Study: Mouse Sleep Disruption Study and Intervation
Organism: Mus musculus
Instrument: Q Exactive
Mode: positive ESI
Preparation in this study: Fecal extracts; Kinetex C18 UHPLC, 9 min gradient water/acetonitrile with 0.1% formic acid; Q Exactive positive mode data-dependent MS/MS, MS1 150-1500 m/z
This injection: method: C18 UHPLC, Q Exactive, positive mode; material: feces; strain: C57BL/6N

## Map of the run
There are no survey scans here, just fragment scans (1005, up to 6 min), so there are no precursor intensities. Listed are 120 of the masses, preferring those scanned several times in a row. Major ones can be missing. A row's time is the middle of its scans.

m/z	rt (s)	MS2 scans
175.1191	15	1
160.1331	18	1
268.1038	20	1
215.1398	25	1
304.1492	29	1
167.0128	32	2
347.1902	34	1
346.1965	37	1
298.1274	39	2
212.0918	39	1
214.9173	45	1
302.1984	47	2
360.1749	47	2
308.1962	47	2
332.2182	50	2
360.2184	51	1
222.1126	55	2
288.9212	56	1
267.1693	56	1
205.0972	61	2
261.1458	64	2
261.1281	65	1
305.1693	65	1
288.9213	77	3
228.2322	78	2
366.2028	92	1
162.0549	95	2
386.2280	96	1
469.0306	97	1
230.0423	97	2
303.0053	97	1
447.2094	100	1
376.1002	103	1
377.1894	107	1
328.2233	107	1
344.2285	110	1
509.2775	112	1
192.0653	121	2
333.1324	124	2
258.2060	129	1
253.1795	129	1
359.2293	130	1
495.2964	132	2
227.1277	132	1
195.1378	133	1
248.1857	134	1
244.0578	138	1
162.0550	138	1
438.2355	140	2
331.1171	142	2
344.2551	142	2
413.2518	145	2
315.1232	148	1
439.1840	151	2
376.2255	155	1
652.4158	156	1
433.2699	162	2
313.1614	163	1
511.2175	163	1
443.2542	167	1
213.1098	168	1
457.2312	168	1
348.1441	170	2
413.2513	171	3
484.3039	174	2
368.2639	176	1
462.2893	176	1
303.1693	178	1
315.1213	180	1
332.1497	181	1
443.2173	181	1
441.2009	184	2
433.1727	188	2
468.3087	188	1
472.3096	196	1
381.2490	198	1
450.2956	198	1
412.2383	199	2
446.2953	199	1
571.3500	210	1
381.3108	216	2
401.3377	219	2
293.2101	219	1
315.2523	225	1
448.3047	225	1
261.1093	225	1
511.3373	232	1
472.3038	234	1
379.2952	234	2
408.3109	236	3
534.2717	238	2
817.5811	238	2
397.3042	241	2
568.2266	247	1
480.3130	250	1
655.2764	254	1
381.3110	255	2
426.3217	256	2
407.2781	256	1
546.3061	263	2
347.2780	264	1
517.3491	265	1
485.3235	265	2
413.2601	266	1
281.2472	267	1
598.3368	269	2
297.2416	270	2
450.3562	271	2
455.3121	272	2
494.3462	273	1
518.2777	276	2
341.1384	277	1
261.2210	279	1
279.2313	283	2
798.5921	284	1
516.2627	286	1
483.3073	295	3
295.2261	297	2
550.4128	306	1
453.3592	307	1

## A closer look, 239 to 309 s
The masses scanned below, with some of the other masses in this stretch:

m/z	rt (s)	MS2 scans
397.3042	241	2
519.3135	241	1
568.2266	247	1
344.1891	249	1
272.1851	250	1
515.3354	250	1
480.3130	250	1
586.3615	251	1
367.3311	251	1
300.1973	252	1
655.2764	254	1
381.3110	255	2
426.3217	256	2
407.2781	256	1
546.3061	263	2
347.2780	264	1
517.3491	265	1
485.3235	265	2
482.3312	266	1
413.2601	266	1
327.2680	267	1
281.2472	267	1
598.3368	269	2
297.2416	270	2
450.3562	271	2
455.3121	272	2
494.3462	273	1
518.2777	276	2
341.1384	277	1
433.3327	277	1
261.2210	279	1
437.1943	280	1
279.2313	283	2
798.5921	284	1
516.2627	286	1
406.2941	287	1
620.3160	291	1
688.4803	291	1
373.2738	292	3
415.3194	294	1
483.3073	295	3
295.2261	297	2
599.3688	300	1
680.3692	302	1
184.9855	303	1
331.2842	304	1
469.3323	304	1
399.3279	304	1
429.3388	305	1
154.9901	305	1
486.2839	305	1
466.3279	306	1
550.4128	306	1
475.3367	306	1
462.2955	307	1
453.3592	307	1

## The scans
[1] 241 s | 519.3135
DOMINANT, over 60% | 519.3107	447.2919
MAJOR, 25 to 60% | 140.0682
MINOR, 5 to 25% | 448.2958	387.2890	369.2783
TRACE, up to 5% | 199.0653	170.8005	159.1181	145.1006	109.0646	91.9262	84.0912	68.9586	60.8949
Ion C24H48NaO10+, likely [M+Na]+ of C24H48O10; structure open. Another ion of the same compound would help confirm this.
Assigned peaks: 109.0646 = C7H9O+ | 145.1006 = C11H13+ | 447.2919 = C21H44NaO8+ (loss of C3H4O2) | 519.3107 = C24H48NaO10+ precursor

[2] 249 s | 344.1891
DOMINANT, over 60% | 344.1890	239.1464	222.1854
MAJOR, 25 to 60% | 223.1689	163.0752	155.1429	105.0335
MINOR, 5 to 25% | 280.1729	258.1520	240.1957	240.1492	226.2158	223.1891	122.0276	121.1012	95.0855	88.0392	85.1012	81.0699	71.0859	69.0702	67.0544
Ion C17H30NO4S+, likely [M+H]+ of C17H29NO4S; structure open.
Assigned peaks: 67.0544 = C5H7+ | 69.0702 = C5H9+ | 71.0859 = C5H11+ | 81.0699 = C6H9+ | 85.1012 = C6H13+ | 88.0392 = C3H6NO2+ | 95.0855 = C7H11+ | 105.0335 = C7H5O+ | 121.1012 = C9H13+ | 122.0276 = C3H8NO2S+ | 155.1429 = C10H19O+ (loss of C7H11NO3S) | 163.0752 = C10H11O2+ | 222.1854 = C14H24NO+ (loss of C3H6O3S) | 223.1689 = C14H23O2+ (loss of C3H7NO2S) | 226.2158 = C14H28NO+ (loss of C3H2O3S) | 239.1464 = C14H23OS+ (loss of C3H7NO3) | 240.1957 = C14H26NO2+ (loss of C3H4O2S) | 258.1520 = C13H24NO2S+ (loss of C4H6O2) | 280.1729 = C16H26NOS+ (loss of CH2O2 + H2O) | 344.1890 = C17H30NO4S+ precursor

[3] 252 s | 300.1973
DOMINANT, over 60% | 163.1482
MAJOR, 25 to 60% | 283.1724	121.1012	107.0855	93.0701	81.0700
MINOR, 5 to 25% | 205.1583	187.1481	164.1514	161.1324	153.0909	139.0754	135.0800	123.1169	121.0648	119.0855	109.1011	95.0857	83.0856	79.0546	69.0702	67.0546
Ion formula C16H30NO2S+; adduct and structure open.
Assigned peaks: 67.0546 = C5H7+ | 69.0702 = C5H9+ | 79.0546 = C6H7+ | 81.0700 = C6H9+ | 83.0856 = C6H11+ | 93.0701 = C7H9+ | 95.0857 = C7H11+ | 107.0855 = C8H11+ (loss of C8H19NO2S) | 109.1011 = C8H13+ (loss of C8H17NO2S) | 119.0855 = C9H11+ | 121.0648 = C8H9O+ | 121.1012 = C9H13+ (loss of C7H17NO2S) | 123.1169 = C9H15+ (loss of C7H15NO2S) | 135.0800 = C9H11O+ | 139.0754 = C8H11O2+ (loss of C8H19NS) | 153.0909 = C9H13O2+ (loss of C7H17NS) | 161.1324 = C12H17+ | 163.1482 = C12H19+ (loss of C4H11NO2S) | 187.1481 = C14H19+ | 205.1583 = C14H21O+ | 283.1724 = C16H27O2S+ (loss of NH3)

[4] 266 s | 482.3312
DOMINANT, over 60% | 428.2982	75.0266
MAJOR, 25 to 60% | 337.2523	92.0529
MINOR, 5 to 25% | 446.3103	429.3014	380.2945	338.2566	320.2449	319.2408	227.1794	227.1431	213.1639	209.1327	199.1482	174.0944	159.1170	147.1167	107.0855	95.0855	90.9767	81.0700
Level 3: related to the [M+H]+ ion of Met-CA, CSCCC(NC(=O)CCC(C)C1CCC2C3C(O)CC4CC(O)CCC4(C)C3CC(O)C12C)C(=O)O, with -C2H2O2 (-58.0055 Da). That gives C27H47NO4S ([M+H]+). The formula is firmer than the structure.
Assigned peaks: 75.0266 = C3H7S+ | 92.0529 = C3H10NS+ | 95.0855 = C7H11+ | 107.0855 = C8H11+ | 147.1167 = C11H15+ | 159.1170 = C12H15+ | 174.0944 = C8H16NOS+ | 199.1482 = C15H19+ | 209.1327 = C16H17+ | 213.1639 = C16H21+ | 227.1431 = C16H19O+ | 227.1794 = C17H23+ | 319.2408 = C24H31+ | 337.2523 = C24H33O+ | 380.2945 = C26H38NO+ | 428.2982 = C27H42NOS+ (loss of 3 H2O) | 446.3103 = C27H44NO2S+ (loss of 2 H2O)

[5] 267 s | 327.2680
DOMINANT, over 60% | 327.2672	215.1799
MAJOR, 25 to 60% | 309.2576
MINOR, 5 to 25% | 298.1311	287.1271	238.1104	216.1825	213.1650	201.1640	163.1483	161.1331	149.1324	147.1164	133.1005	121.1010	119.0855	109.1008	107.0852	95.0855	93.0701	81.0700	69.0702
Ion formula C23H35O+; adduct and structure open. Class: Steroids and steroid derivatives.
Assigned peaks: 69.0702 = C5H9+ | 81.0700 = C6H9+ | 93.0701 = C7H9+ | 95.0855 = C7H11+ | 107.0852 = C8H11+ | 109.1008 = C8H13+ | 119.0855 = C9H11+ | 121.1010 = C9H13+ | 133.1005 = C10H13+ (loss of C13H22O) | 147.1164 = C11H15+ (loss of C12H20O) | 149.1324 = C11H17+ (loss of C12H18O) | 161.1331 = C12H17+ (loss of C11H18O) | 163.1483 = C12H19+ (loss of C11H16O) | 201.1640 = C15H21+ (loss of C8H14O) | 215.1799 = C16H23+ (loss of C7H12O) | 309.2576 = C23H33+ (loss of H2O) | 327.2672 = C23H35O+ precursor

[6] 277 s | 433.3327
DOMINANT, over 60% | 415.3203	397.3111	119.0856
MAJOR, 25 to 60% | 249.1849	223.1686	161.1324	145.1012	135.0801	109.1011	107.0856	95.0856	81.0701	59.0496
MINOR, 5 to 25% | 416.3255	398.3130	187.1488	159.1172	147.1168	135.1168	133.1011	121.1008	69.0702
Tentative composition C27H45O4+.
Assigned peaks: 59.0496 = C3H7O+ | 69.0702 = C5H9+ | 81.0701 = C6H9+ | 95.0856 = C7H11+ | 107.0856 = C8H11+ | 109.1011 = C8H13+ | 119.0856 = C9H11+ | 121.1008 = C9H13+ | 133.1011 = C10H13+ | 135.0801 = C9H11O+ | 135.1168 = C10H15+ | 145.1012 = C11H13+ | 147.1168 = C11H15+ | 159.1172 = C12H15+ | 161.1324 = C12H17+ | 187.1488 = C14H19+ | 223.1686 = C14H23O2+ | 249.1849 = C16H25O2+ (loss of C11H20O2) | 397.3111 = C27H41O2+ (loss of 2 H2O) | 415.3203 = C27H43O3+ (loss of H2O)

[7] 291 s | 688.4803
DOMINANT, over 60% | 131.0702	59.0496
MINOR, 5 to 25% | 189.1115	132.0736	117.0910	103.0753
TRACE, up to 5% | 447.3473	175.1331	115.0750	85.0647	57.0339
[M+NH4]+ of C33H66O13; best candidate, uncertain: CC(O)COC(C)COC(C)COC(C)COC(C)COC(C)COC(C)COC(C)COC(C)COC(C)COCCC(=O)O. This scan alone may not settle the call.
Candidates for C33H66O13 [M+NH4]+, with the chance of each: CC(O)COC(C)COC(C)COC(C)COC(C)COC(C)COC(C)COC(C)COC(C)COC(C)COCCC(=O)O, p=0.54 | other, p=0.46
Assigned peaks: 59.0496 = C3H7O+ | 103.0753 = C5H11O2+ | 117.0910 = C6H13O2+ | 131.0702 = C6H11O3+ | 175.1331 = C9H19O3+ | 189.1115 = C9H17O4+

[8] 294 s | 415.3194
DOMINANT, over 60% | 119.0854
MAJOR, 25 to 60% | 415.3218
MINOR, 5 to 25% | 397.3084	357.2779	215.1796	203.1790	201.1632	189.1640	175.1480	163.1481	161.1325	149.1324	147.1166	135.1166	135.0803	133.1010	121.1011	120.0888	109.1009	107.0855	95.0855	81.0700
Level 3: related to the [M+H-H2O]+ ion of Obeticholic acid, CCC1C(O)C2C3CCC(C(C)CCC(=O)O)C3(C)CCC2C2(C)CCC(O)CC12, with +C (+12.0000 Da). Ion formula C27H43O3+. Treat the relationship as a lead only.
Assigned peaks: 81.0700 = C6H9+ | 95.0855 = C7H11+ | 107.0855 = C8H11+ | 109.1009 = C8H13+ | 119.0854 = C9H11+ | 121.1011 = C9H13+ | 133.1010 = C10H13+ | 135.0803 = C9H11O+ | 135.1166 = C10H15+ | 147.1166 = C11H15+ | 149.1324 = C11H17+ | 161.1325 = C12H17+ | 163.1481 = C12H19+ | 175.1480 = C13H19+ | 189.1640 = C14H21+ | 201.1632 = C15H21+ | 203.1790 = C15H23+ | 215.1796 = C16H23+ | 415.3218 = C27H43O3+ precursor

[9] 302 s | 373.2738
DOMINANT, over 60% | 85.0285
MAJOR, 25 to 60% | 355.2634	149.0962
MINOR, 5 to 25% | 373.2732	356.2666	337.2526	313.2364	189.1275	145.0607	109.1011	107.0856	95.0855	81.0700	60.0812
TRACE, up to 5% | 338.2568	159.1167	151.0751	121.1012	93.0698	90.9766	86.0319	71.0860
Ion formula C24H37O3+; adduct and structure open.
Assigned peaks: 71.0860 = C5H11+ | 81.0700 = C6H9+ | 85.0285 = C4H5O2+ | 95.0855 = C7H11+ | 107.0856 = C8H11+ | 109.1011 = C8H13+ | 121.1012 = C9H13+ | 149.0962 = C10H13O+ | 151.0751 = C9H11O2+ | 159.1167 = C12H15+ | 189.1275 = C13H17O+ (loss of C11H20O2) | 337.2526 = C24H33O+ (loss of 2 H2O) | 355.2634 = C24H35O2+ (loss of H2O) | 373.2732 = C24H37O3+ precursor

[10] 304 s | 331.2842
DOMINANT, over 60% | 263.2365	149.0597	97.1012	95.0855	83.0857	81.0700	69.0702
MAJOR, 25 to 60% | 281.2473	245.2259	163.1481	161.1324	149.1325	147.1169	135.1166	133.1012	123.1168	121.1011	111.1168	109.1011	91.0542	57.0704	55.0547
Ion C19H39O4+, likely [M+H]+ of C19H38O4; structure open. Class: Fatty Acyls.
Candidates for C19H38O4 [M+H]+, with the chance of each: methyl 9,18-dihydroxyoctadecanoate, COC(=O)CCCCCCCC(O)CCCCCCCCCO, p=0.18 | methyl 10,18-dihydroxyoctadecanoate, COC(=O)CCCCCCCCC(O)CCCCCCCCO, p=0.16 | methyl 9,10-dihydroxyoctadecanoate, CCCCCCCCC(O)C(O)CCCCCCCC(=O)OC, p=0.04 | other, p=0.62
Assigned peaks: 55.0547 = C4H7+ | 57.0704 = C4H9+ | 69.0702 = C5H9+ | 81.0700 = C6H9+ | 83.0857 = C6H11+ | 91.0542 = C7H7+ | 95.0855 = C7H11+ | 97.1012 = C7H13+ | 109.1011 = C8H13+ | 111.1168 = C8H15+ | 121.1011 = C9H13+ | 123.1168 = C9H15+ | 133.1012 = C10H13+ | 135.1166 = C10H15+ | 147.1169 = C11H15+ | 149.1325 = C11H17+ | 161.1324 = C12H17+ | 163.1481 = C12H19+ | 245.2259 = C18H29+ | 263.2365 = C18H31O+ | 281.2473 = C18H33O2+

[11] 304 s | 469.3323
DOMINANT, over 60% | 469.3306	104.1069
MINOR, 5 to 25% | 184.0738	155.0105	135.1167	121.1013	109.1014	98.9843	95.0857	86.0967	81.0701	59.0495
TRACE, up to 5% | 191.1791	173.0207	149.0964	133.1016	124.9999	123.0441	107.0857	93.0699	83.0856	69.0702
Tentative composition C30H45O4+. This scan alone may not settle the call.

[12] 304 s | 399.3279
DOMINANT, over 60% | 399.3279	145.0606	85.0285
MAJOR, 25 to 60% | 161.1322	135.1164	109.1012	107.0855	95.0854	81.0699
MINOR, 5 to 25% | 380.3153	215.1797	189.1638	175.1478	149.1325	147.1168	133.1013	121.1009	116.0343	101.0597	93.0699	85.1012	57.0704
Tentative composition C27H43O2+.
Assigned peaks: 57.0704 = C4H9+ | 81.0699 = C6H9+ | 85.0285 = C4H5O2+ | 85.1012 = C6H13+ | 93.0699 = C7H9+ | 95.0854 = C7H11+ | 101.0597 = C5H9O2+ | 107.0855 = C8H11+ | 109.1012 = C8H13+ | 121.1009 = C9H13+ | 133.1013 = C10H13+ | 135.1164 = C10H15+ | 147.1168 = C11H15+ | 149.1325 = C11H17+ | 161.1322 = C12H17+ | 175.1478 = C13H19+ | 189.1638 = C14H21+ | 215.1797 = C16H23+ (loss of C11H20O2) | 399.3279 = C27H43O2+ precursor

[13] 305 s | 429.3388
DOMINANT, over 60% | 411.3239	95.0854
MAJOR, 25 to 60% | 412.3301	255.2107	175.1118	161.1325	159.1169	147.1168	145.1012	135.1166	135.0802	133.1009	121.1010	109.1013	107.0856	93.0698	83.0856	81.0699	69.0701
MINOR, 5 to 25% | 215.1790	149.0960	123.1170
Ion formula C28H45O3+; adduct and structure open.
Assigned peaks: 69.0701 = C5H9+ | 81.0699 = C6H9+ | 83.0856 = C6H11+ | 93.0698 = C7H9+ | 95.0854 = C7H11+ | 107.0856 = C8H11+ | 109.1013 = C8H13+ | 121.1010 = C9H13+ | 123.1170 = C9H15+ | 133.1009 = C10H13+ | 135.0802 = C9H11O+ | 135.1166 = C10H15+ | 145.1012 = C11H13+ | 147.1168 = C11H15+ | 149.0960 = C10H13O+ | 159.1169 = C12H15+ | 161.1325 = C12H17+ | 175.1118 = C12H15O+ | 215.1790 = C16H23+ | 255.2107 = C19H27+ (loss of C9H18O3) | 411.3239 = C28H43O2+ (loss of H2O)

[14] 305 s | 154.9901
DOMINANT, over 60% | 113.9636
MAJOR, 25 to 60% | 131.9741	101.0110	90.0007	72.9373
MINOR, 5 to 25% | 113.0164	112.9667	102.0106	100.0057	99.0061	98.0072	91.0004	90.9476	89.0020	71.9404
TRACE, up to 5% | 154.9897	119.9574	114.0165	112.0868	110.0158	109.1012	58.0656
Reads as iron adduct ion (FeC4H7N2O+).

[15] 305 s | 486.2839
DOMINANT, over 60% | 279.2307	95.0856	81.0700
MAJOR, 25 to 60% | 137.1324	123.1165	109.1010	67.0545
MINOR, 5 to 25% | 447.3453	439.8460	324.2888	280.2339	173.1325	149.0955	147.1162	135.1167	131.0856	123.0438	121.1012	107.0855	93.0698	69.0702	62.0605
Formula candidates: C28H40NO6+ 0.76. Under C28H40NO6+: fragment formulas: 279.2307 C18H31O2+, 173.1325 C13H17+, 149.0955 C10H13O+, 147.1162 C11H15+, 137.1324 C10H17+, 135.1167 C10H15+, 131.0856 C10H11+, 123.1165 C9H15+, 123.0438 C7H7O2+, 121.1012 C9H13+, 109.1010 C8H13+, 107.0855 C8H11+, 95.0856 C7H11+, 93.0698 C7H9+, 81.0700 C6H9+, 69.0702 C5H9+, 67.0545 C5H7+, 62.0605 C2H8NO+. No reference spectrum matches.

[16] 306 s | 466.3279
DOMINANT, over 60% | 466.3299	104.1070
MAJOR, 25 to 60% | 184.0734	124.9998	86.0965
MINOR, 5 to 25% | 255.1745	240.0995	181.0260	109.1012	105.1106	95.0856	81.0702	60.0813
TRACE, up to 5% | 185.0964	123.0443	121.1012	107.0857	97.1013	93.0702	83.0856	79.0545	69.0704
[M+H]+ of LPC O-15:1, C23H48NO6P.
Assigned peaks: 60.0813 = C3H10N+ | 81.0702 = C6H9+ | 86.0965 = C5H12N+ | 95.0856 = C7H11+ | 104.1070 = C5H14NO+ | 109.1012 = C8H13+ | 124.9998 = C2H6O4P+ | 181.0260 = C5H10O5P+ | 184.0734 = C5H15NO4P+ | 240.0995 = C8H19NO5P+ | 255.1745 = C18H23O+ | 466.3299 = C23H49NO6P+ precursor

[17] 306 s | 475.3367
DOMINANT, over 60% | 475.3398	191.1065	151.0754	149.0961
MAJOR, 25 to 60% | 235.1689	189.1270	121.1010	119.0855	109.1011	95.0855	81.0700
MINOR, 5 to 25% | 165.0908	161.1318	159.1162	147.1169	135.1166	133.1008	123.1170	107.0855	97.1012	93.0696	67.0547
By mass alone: 161.1318 C12H17+, 159.1162 C12H15+, 149.0961 C10H13O+, 147.1169 C11H15+, 135.1166 C10H15+, 133.1008 C10H13+, 123.1170 C9H15+, 121.1010 C9H13+, 119.0855 C9H11+, 109.1011 C8H13+, 107.0855 C8H11+, 97.1012 C7H13+, 95.0855 C7H11+, 93.0696 C7H9+, 81.0700 C6H9+, 67.0547 C5H7+. Formula candidates: C24H47N2O7+ 0.39. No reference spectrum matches.

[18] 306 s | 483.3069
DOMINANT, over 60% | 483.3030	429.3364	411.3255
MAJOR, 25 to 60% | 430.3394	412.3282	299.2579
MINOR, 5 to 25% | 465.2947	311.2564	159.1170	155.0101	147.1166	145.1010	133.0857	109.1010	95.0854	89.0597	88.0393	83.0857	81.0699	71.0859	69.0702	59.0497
By mass alone: 159.1170 C12H15+, 147.1166 C11H15+, 145.1010 C11H13+, 109.1010 C8H13+, 95.0854 C7H11+, 89.0597 C4H9O2+, 88.0393 C3H6NO2+, 83.0857 C6H11+, 81.0699 C6H9+, 71.0859 C5H11+, 69.0702 C5H9+, 59.0497 C3H7O+. No formula scored well. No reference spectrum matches.

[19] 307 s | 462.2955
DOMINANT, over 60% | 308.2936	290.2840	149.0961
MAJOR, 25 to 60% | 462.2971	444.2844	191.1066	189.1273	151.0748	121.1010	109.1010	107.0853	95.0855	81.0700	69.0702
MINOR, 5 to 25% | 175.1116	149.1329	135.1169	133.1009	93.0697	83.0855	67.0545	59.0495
A weak lead: LPE O-18:3, C23H44NO6P, [M+H]+. This scan alone may not settle the call.
Assigned peaks: 59.0495 = C3H7O+ | 67.0545 = C5H7+ | 69.0702 = C5H9+ | 81.0700 = C6H9+ | 83.0855 = C6H11+ | 93.0697 = C7H9+ | 95.0855 = C7H11+ | 107.0853 = C8H11+ | 109.1010 = C8H13+ | 121.1010 = C9H13+ | 133.1009 = C10H13+ | 135.1169 = C10H15+ | 149.0961 = C10H13O+ | 149.1329 = C11H17+ | 151.0748 = C9H11O2+ | 175.1116 = C12H15O+ | 189.1273 = C13H17O+ | 191.1066 = C12H15O2+ | 290.2840 = C20H36N+ (loss of C3H9O6P) | 308.2936 = C20H38NO+ (loss of C3H7O5P) | 462.2971 = C23H45NO6P+ precursor

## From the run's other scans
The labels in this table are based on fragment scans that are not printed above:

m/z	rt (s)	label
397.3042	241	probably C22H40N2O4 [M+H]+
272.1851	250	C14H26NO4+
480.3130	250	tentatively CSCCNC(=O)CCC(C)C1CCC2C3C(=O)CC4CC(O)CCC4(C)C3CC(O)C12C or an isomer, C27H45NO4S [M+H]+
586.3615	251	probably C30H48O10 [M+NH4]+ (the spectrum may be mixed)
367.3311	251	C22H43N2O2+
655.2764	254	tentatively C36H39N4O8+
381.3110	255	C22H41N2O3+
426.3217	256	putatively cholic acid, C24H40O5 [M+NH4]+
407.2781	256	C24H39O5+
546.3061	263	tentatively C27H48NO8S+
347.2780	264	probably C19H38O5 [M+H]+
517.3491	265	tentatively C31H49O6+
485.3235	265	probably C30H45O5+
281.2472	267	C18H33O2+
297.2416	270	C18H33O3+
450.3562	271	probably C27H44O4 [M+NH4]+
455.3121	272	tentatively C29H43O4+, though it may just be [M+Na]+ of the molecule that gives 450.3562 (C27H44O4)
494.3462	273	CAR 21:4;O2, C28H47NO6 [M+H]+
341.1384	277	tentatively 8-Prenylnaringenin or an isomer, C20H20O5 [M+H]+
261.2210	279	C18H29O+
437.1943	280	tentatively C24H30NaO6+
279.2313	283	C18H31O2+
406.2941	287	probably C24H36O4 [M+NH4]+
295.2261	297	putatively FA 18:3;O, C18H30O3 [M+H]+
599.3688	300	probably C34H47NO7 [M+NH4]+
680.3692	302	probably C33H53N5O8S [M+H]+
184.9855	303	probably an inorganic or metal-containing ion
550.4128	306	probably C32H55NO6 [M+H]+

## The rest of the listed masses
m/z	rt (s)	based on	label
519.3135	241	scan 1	probably C24H48O10 [M+Na]+
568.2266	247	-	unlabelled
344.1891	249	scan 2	probably C17H29NO4S [M+H]+
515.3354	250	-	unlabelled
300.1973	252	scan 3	C16H30NO2S+
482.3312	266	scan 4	probably C27H47NO4S [M+H]+
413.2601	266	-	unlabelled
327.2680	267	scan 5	C23H35O+
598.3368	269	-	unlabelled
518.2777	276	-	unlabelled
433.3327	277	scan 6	tentatively C27H45O4+
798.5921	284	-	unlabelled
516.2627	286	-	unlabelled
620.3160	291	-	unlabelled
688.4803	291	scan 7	tentatively CC(O)COC(C)COC(C)COC(C)COC(C)COC(C)COC(C)COC(C)COC(C)COC(C)COCCC(=O)O, C33H66O13 [M+NH4]+, usually a lab contaminant
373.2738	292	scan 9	C24H37O3+
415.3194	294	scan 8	C27H43O3+
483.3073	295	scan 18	unlabelled
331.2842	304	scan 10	probably C19H38O4 [M+H]+
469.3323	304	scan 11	tentatively C30H45O4+
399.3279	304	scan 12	tentatively C27H43O2+
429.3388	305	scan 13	C28H45O3+
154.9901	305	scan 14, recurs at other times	probably an iron adduct ion (perhaps background, or a peak's tail)
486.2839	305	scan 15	unlabelled
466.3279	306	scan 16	LPC O-15:1, C23H48NO6P [M+H]+
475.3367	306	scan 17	unlabelled
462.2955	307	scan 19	tentatively LPE O-18:3, C23H44NO6P [M+H]+
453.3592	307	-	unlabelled